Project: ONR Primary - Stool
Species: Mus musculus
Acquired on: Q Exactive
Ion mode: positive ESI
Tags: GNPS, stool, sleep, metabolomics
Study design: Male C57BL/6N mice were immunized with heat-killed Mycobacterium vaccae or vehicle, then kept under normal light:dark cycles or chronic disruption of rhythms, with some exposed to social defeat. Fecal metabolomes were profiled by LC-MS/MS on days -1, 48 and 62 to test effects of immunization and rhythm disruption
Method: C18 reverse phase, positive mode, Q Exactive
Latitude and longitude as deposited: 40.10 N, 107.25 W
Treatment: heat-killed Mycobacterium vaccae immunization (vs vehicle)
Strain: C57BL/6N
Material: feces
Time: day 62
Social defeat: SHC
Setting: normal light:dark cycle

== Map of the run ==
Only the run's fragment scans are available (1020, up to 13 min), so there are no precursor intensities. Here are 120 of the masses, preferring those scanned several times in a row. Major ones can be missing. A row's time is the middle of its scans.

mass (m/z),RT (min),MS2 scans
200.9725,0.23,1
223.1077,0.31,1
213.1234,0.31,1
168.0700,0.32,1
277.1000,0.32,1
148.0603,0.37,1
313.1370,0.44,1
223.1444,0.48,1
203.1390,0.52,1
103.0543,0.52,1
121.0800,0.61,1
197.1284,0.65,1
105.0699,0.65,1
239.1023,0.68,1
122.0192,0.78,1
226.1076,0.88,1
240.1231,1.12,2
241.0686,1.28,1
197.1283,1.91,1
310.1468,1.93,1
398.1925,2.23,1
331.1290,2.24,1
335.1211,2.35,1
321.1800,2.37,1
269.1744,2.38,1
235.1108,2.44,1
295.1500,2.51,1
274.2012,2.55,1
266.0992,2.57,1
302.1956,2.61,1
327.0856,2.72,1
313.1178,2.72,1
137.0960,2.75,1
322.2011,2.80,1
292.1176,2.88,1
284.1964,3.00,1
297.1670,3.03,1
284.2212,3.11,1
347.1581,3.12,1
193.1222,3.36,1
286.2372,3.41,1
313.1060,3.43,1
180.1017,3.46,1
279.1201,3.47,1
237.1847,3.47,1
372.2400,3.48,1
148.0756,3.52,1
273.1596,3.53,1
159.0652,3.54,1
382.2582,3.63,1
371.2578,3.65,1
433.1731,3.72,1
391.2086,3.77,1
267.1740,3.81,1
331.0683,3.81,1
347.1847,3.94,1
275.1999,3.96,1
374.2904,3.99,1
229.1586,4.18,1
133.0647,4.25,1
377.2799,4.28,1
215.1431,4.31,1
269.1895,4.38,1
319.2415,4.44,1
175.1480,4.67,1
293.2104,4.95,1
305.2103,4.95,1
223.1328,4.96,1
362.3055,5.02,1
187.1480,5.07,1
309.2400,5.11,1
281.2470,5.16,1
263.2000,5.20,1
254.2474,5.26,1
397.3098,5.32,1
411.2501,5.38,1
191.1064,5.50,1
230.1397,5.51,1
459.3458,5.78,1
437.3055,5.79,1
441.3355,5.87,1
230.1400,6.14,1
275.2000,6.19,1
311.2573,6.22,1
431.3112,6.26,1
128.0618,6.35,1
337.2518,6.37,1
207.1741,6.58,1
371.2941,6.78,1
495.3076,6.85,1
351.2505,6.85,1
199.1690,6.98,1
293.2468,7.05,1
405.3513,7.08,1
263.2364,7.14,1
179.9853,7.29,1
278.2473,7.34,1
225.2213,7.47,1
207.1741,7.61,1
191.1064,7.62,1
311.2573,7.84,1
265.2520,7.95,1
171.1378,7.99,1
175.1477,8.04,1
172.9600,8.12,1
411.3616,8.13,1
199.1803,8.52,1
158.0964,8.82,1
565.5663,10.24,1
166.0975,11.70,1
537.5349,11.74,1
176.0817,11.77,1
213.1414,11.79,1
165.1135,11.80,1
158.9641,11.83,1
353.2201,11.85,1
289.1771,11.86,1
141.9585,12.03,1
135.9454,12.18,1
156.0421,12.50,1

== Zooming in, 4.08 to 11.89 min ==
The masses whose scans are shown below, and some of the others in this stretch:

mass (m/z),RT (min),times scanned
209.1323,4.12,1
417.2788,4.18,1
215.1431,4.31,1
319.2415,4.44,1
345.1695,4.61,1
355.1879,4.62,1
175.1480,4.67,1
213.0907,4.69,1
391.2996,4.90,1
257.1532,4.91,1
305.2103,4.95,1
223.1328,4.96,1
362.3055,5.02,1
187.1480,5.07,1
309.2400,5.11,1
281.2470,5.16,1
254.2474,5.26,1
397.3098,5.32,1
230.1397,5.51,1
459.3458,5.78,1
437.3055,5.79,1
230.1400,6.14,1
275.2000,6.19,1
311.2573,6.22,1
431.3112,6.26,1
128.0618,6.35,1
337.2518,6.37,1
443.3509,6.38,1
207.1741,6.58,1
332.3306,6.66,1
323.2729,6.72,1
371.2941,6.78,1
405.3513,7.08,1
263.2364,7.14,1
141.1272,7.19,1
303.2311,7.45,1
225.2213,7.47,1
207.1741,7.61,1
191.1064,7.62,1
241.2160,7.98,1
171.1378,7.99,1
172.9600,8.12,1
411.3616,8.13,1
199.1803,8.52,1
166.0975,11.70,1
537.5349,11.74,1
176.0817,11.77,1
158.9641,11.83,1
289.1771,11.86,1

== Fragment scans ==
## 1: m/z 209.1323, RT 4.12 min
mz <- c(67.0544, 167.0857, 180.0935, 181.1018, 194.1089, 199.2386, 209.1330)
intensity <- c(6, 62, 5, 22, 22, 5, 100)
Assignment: Ion formula C16H17+; adduct and structure open. Confidence 0.99.
Fragment ions:
  67.0544 C5H7+
  167.0857 C13H11+ loss of C3H6
  181.1018 C14H13+ loss of C2H4
  194.1089 C15H14+•
  209.1330 precursor

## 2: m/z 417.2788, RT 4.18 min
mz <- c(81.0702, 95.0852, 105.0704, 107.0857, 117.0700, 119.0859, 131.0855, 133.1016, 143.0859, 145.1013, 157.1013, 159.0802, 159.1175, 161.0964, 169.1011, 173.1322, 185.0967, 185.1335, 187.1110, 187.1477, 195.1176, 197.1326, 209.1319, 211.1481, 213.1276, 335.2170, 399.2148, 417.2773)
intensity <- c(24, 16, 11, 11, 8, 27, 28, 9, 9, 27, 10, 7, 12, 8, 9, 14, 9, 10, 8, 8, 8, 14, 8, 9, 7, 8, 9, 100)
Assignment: Ion formula C29H37O2+; adduct and structure open. Another ion of the same compound would help confirm this. Confidence 0.95.
Fragment ions:
  81.0702 C6H9+
  95.0852 C7H11+
  105.0704 C8H9+
  107.0857 C8H11+
  117.0700 C9H9+
  119.0859 C9H11+
  131.0855 C10H11+
  133.1016 C10H13+
  143.0859 C11H11+
  145.1013 C11H13+
  157.1013 C12H13+
  159.0802 C11H11O+
  159.1175 C12H15+
  161.0964 C11H13O+
  169.1011 C13H13+
  173.1322 C13H17+
  185.0967 C13H13O+
  185.1335 C14H17+
  187.1110 C13H15O+
  187.1477 C14H19+
  195.1176 C15H15+
  197.1326 C15H17+
  209.1319 C16H17+
  211.1481 C16H19+
  213.1276 C15H17O+
  417.2773 precursor

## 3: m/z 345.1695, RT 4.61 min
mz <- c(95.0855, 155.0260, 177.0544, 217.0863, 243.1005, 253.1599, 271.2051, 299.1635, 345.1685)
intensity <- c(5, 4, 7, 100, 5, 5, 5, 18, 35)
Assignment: Likely formula C20H24O5 ([M+H]+, ion C20H25O5+). Confidence 0.96. Class: Prenol lipids.
Structure candidates for C20H24O5 [M+H]+, most likely first:
  CC(C(=O)O)c1ccc2c(c1)C(=O)CC1C(C)(C(=O)O)CCCC21C (in silico), p=0.19
  CC1(C(=O)O)CCCC2(C)C3=C(CCC12)C(=O)C1=C(CC3)C(=O)OC1, p=0.05
  something else, p=0.76
Fragment ions:
  95.0855 C7H11+
  177.0544 C10H9O3+
  217.0863 C13H13O3+
  299.1635 C19H23O3+ loss of CH2O2
  345.1685 precursor

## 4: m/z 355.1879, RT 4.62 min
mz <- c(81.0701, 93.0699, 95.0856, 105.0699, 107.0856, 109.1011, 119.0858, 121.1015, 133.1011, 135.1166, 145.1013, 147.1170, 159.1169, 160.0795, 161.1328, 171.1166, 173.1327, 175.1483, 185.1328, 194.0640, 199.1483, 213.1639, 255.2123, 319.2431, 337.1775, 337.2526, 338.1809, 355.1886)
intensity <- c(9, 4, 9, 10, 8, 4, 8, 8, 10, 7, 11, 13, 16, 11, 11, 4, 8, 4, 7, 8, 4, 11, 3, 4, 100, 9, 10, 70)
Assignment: Likely formula C20H28O4 ([M+Na]+, ion C20H28NaO4+). Confidence 0.95.
Fragment ions:
  81.0701 C6H9+
  95.0856 C7H11+
  105.0699 C8H9+
  107.0856 C8H11+
  119.0858 C9H11+
  121.1015 C9H13+
  133.1011 C10H13+
  135.1166 C10H15+
  145.1013 C11H13+
  147.1170 C11H15+
  159.1169 C12H15+
  161.1328 C12H17+
  171.1166 C13H15+
  173.1327 C13H17+
  185.1328 C14H17+
  199.1483 C15H19+
  213.1639 C16H21+
  337.1775 C20H26NaO3+ loss of H2O
  355.1886 precursor

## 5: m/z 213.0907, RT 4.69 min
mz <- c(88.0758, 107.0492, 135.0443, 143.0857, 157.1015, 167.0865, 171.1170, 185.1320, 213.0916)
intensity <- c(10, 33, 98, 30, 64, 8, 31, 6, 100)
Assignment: Ion formula C14H13O2+; adduct and structure open. Confidence 1.00.
Fragment ions:
  107.0492 C7H7O+
  135.0443 C8H7O2+ loss of C6H6
  143.0857 C11H11+ loss of C3H2O2
  157.1015 C12H13+ loss of C2O2
  167.0865 C13H11+ loss of CH2O2
  213.0916 precursor

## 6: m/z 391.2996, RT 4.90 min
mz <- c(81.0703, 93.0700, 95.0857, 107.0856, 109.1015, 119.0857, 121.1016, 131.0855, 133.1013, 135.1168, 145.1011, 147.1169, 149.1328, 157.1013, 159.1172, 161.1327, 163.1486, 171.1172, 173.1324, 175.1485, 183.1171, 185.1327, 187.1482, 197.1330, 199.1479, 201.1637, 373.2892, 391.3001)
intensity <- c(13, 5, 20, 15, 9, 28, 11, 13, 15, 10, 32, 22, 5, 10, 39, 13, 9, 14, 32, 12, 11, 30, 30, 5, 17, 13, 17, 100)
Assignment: Ion formula probably C28H39O+. Confidence 0.75.
Fragment ions:
  81.0703 C6H9+
  93.0700 C7H9+
  95.0857 C7H11+
  107.0856 C8H11+
  109.1015 C8H13+
  119.0857 C9H11+
  121.1016 C9H13+
  131.0855 C10H11+
  133.1013 C10H13+
  135.1168 C10H15+
  145.1011 C11H13+
  147.1169 C11H15+
  149.1328 C11H17+
  157.1013 C12H13+
  159.1172 C12H15+
  161.1327 C12H17+
  163.1486 C12H19+
  171.1172 C13H15+
  173.1324 C13H17+
  175.1485 C13H19+
  183.1171 C14H15+
  185.1327 C14H17+
  187.1482 C14H19+
  197.1330 C15H17+
  199.1479 C15H19+
  201.1637 C15H21+
  373.2892 C28H37+ loss of H2O
  391.3001 precursor

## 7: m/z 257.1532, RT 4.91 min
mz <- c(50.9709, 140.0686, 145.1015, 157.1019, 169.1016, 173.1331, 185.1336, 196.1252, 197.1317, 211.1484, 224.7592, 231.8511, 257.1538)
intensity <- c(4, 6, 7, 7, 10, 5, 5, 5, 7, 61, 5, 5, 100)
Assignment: Ion formula C17H21O2+; adduct and structure open. Confidence 0.94.
Fragment ions:
  145.1015 C11H13+
  157.1019 C12H13+
  169.1016 C13H13+ loss of C4H8O2
  173.1331 C13H17+ loss of C4H4O2
  197.1317 C15H17+ loss of C2H4O2
  211.1484 C16H19+ loss of CH2O2
  257.1538 precursor

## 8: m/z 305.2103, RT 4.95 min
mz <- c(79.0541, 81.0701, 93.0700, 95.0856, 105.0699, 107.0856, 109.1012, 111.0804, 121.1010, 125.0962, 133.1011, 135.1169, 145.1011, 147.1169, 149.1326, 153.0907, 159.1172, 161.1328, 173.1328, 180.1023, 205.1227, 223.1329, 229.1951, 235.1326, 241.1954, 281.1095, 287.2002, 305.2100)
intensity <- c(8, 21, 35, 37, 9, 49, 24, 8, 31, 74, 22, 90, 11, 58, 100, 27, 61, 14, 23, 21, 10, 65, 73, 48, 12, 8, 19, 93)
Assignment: Ion formula C19H29O3+; adduct and structure open. Confidence 1.00.
Fragment ions:
  79.0541 C6H7+
  81.0701 C6H9+
  93.0700 C7H9+
  95.0856 C7H11+
  105.0699 C8H9+
  107.0856 C8H11+
  109.1012 C8H13+
  111.0804 C7H11O+
  121.1010 C9H13+
  125.0962 C8H13O+
  133.1011 C10H13+
  135.1169 C10H15+
  145.1011 C11H13+
  147.1169 C11H15+
  149.1326 C11H17+
  153.0907 C9H13O2+
  159.1172 C12H15+
  161.1328 C12H17+
  173.1328 C13H17+
  205.1227 C13H17O2+
  223.1329 C13H19O3+ loss of C6H10
  229.1951 C17H25+ loss of C2H4O3
  235.1326 C14H19O3+ loss of C5H10
  241.1954 C18H25+ loss of CH2O2 + H2O
  287.2002 C19H27O2+ loss of H2O
  305.2100 precursor

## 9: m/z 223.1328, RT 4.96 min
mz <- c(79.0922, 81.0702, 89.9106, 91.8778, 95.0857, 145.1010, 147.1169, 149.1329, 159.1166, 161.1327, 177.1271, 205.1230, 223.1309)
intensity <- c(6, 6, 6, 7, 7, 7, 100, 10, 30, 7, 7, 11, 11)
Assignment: Ion formula C13H19O3+; adduct and structure open. Confidence 0.99.
Fragment ions:
  81.0702 C6H9+
  95.0857 C7H11+
  145.1010 C11H13+ loss of C2H6O3
  147.1169 C11H15+ loss of C2H4O3
  149.1329 C11H17+ loss of C2H2O3
  159.1166 C12H15+ loss of CH2O2 + H2O
  161.1327 C12H17+ loss of CH2O3
  177.1271 C12H17O+ loss of CH2O2
  205.1230 C13H17O2+ loss of H2O
  223.1309 precursor

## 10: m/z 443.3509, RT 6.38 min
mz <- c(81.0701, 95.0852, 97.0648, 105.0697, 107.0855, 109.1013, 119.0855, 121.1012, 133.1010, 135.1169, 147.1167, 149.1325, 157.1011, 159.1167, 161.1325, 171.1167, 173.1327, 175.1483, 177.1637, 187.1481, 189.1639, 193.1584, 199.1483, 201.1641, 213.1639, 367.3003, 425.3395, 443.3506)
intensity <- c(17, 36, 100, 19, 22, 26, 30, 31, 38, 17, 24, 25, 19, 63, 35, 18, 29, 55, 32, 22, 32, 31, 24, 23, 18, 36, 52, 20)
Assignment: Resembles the [M+H]+ spectrum of 22-Hydoxy-2-hopen-1-one (CC(C)(O)C1CCC2(C)C1CCC1(C)C2CCC2C3(C)C(=O)C=CC(C)(C)C3CCC21C, m/z 441.3727); the precursor differs by +O -CH2. 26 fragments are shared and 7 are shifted. Ion C29H47O3+, neutral C29H46O3. Treat the relationship as a lead only.
Fragment ions:
  81.0701 C6H9+
  95.0852 C7H11+
  97.0648 C6H9O+
  105.0697 C8H9+
  107.0855 C8H11+
  109.1013 C8H13+
  119.0855 C9H11+
  121.1012 C9H13+
  133.1010 C10H13+
  135.1169 C10H15+
  147.1167 C11H15+
  149.1325 C11H17+
  159.1167 C12H15+
  161.1325 C12H17+
  171.1167 C13H15+
  173.1327 C13H17+
  175.1483 C13H19+
  177.1637 C13H21+
  187.1481 C14H19+
  189.1639 C14H21+
  193.1584 C13H21O+
  199.1483 C15H19+
  201.1641 C15H21+
  213.1639 C16H21+
  367.3003 C26H39O+ loss of C3H8O2
  443.3506 precursor

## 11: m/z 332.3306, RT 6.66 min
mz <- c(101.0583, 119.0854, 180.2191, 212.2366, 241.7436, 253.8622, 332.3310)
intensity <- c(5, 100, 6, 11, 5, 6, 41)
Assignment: Ion formula C23H42N+; adduct and structure open. Confidence 0.99. Class: Benzene and substituted derivatives.
Structure candidates for C23H42N [M]+, most likely first:
  dodecyl-[(4-ethylphenyl)methyl]-dimethylazanium, CCCCCCCCCCCC[N+](C)(C)Cc1ccc(CC)cc1, p=0.11
  dodecyl-[(3-ethylphenyl)methyl]-dimethylazanium, CCCCCCCCCCCC[N+](C)(C)Cc1cccc(CC)c1, p=0.04
  something else, p=0.85
Fragment ions:
  119.0854 C9H11+
  212.2366 C14H30N+
  332.3310 precursor

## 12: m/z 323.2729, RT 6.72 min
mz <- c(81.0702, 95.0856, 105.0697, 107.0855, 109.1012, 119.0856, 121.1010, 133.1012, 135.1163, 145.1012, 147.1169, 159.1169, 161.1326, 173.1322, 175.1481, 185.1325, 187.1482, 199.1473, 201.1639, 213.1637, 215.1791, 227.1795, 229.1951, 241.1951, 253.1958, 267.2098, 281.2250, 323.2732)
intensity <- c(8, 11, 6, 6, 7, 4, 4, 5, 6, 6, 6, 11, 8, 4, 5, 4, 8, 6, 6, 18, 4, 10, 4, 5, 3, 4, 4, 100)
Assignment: Ion formula C24H35+; adduct and structure open. Confidence 0.94.
Fragment ions:
  81.0702 C6H9+
  95.0856 C7H11+
  105.0697 C8H9+
  107.0855 C8H11+
  109.1012 C8H13+
  119.0856 C9H11+
  121.1010 C9H13+
  133.1012 C10H13+
  135.1163 C10H15+
  145.1012 C11H13+
  147.1169 C11H15+
  159.1169 C12H15+
  161.1326 C12H17+
  173.1322 C13H17+
  175.1481 C13H19+
  185.1325 C14H17+
  187.1482 C14H19+
  199.1473 C15H19+
  201.1639 C15H21+
  213.1637 C16H21+
  215.1791 C16H23+
  227.1795 C17H23+ loss of C7H12
  229.1951 C17H25+ loss of C7H10
  241.1951 C18H25+ loss of C6H10
  253.1958 C19H25+ loss of C5H10
  267.2098 C20H27+ loss of C4H8
  323.2732 precursor

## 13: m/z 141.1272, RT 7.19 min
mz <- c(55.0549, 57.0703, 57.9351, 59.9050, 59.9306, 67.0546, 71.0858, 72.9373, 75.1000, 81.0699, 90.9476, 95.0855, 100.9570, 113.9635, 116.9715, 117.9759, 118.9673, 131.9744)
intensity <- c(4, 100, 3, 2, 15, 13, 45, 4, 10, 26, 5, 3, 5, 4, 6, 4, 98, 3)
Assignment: Ion formula C9H17O+; adduct and structure open. May be an in-source fragment. Confidence 0.95.
Fragment ions:
  55.0549 C4H7+ loss of C5H10O
  57.0703 C4H9+ loss of C5H8O
  67.0546 C5H7+ loss of C4H10O
  71.0858 C5H11+ loss of C4H6O
  81.0699 C6H9+ loss of C3H8O

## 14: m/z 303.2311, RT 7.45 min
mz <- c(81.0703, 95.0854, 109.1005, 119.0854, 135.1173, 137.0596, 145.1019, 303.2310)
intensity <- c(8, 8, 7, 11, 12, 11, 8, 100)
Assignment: Ion formula C20H31O2+; adduct and structure open. Confidence 1.00.
Structure candidates, most likely first:
  C#CC1(O)CCC2C3CCC4CC(O)CCC4C3CCC21C as [M+H]+, p=0.29
  C=CC1(C)CC(=O)C2C(C)(CC(O)C3C(C)(C)CCCC32C)O1 as [M+H-H2O]+, p=0.04
  something else, p=0.67
Fragment ions:
  81.0703 C6H9+
  95.0854 C7H11+
  109.1005 C8H13+
  119.0854 C9H11+
  135.1173 C10H15+
  137.0596 C8H9O2+
  145.1019 C11H13+
  303.2310 precursor

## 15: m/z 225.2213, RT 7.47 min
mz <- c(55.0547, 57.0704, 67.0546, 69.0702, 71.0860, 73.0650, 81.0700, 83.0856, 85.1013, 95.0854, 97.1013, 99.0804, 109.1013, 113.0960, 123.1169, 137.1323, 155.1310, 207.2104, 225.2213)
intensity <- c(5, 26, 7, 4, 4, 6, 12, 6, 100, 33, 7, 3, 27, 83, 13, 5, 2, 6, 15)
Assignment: Ion formula C15H29O+; adduct and structure open. Confidence 0.99.
Fragment ions:
  55.0547 C4H7+
  57.0704 C4H9+
  67.0546 C5H7+
  69.0702 C5H9+
  73.0650 C4H9O+
  81.0700 C6H9+
  83.0856 C6H11+
  85.1013 C6H13+
  95.0854 C7H11+
  97.1013 C7H13+
  109.1013 C8H13+
  113.0960 C7H13O+
  123.1169 C9H15+
  137.1323 C10H17+ loss of C5H12O
  207.2104 C15H27+ loss of H2O
  225.2213 precursor

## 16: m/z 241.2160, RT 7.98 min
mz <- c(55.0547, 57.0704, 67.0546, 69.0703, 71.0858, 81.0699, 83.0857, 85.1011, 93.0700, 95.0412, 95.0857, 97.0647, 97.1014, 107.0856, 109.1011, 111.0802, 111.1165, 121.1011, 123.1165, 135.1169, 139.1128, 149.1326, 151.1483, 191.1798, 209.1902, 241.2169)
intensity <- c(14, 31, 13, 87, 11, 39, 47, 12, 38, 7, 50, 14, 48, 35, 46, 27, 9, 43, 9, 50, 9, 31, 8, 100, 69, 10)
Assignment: Likely formula C15H28O2 ([M+H]+, ion C15H29O2+). Confidence 0.77. Class: Fatty Acyls.
Fragment ions:
  55.0547 C4H7+
  57.0704 C4H9+
  67.0546 C5H7+
  69.0703 C5H9+
  71.0858 C5H11+
  81.0699 C6H9+
  83.0857 C6H11+
  85.1011 C6H13+
  93.0700 C7H9+
  95.0857 C7H11+
  97.0647 C6H9O+
  97.1014 C7H13+
  107.0856 C8H11+
  109.1011 C8H13+
  111.0802 C7H11O+
  111.1165 C8H15+
  121.1011 C9H13+
  123.1165 C9H15+
  151.1483 C11H19+ loss of C4H10O2
  191.1798 C14H23+
  209.1902 C14H25O+ loss of CH4O
  241.2169 precursor

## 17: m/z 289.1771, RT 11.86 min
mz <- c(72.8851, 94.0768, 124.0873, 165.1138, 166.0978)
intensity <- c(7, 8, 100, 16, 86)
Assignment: Likely formula C14H20N6O ([M+H]+, ion C14H21N6O+). Confidence 0.95.
Fragment ions:
  124.0873 C6H10N3+
  165.1138 C8H13N4+
  166.0978 C8H12N3O+

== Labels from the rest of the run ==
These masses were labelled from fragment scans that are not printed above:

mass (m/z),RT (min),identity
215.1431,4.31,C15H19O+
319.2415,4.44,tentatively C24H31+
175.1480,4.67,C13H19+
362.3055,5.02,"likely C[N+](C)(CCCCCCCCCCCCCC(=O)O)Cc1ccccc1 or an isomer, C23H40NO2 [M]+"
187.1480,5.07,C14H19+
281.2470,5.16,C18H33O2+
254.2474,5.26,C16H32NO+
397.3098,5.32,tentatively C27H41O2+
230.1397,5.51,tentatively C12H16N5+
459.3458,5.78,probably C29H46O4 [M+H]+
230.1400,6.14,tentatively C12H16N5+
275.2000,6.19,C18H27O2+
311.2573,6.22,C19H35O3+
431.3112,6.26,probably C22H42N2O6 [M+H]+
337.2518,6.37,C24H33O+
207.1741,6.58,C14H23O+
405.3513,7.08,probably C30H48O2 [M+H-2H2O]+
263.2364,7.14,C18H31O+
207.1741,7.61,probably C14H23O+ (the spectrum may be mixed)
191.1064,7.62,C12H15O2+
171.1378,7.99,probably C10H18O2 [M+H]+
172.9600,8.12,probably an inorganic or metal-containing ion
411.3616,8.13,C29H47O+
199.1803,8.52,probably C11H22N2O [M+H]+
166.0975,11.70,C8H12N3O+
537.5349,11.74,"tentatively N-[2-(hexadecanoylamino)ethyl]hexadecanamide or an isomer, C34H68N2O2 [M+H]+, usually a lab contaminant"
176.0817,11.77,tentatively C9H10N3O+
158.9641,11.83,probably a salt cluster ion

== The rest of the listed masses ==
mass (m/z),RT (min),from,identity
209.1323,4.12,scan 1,C16H17+
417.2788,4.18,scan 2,probably C29H37O2+
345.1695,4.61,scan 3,probably C20H24O5 [M+H]+
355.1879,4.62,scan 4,probably C20H28O4 [M+Na]+
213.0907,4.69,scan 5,C14H13O2+
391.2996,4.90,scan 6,tentatively C28H39O+
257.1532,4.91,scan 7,C17H21O2+
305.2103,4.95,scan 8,C19H29O3+
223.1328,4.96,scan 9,C13H19O3+
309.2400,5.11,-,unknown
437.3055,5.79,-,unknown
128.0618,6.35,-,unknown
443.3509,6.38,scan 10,probably C29H46O3 [M+H]+
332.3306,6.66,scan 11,C23H42N+
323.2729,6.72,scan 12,C24H35+
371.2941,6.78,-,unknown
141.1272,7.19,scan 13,probably C9H17O+
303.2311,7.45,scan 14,C20H31O2+
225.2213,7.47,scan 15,C15H29O+
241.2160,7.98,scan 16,probably C15H28O2 [M+H]+
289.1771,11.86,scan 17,probably C14H20N6O [M+H]+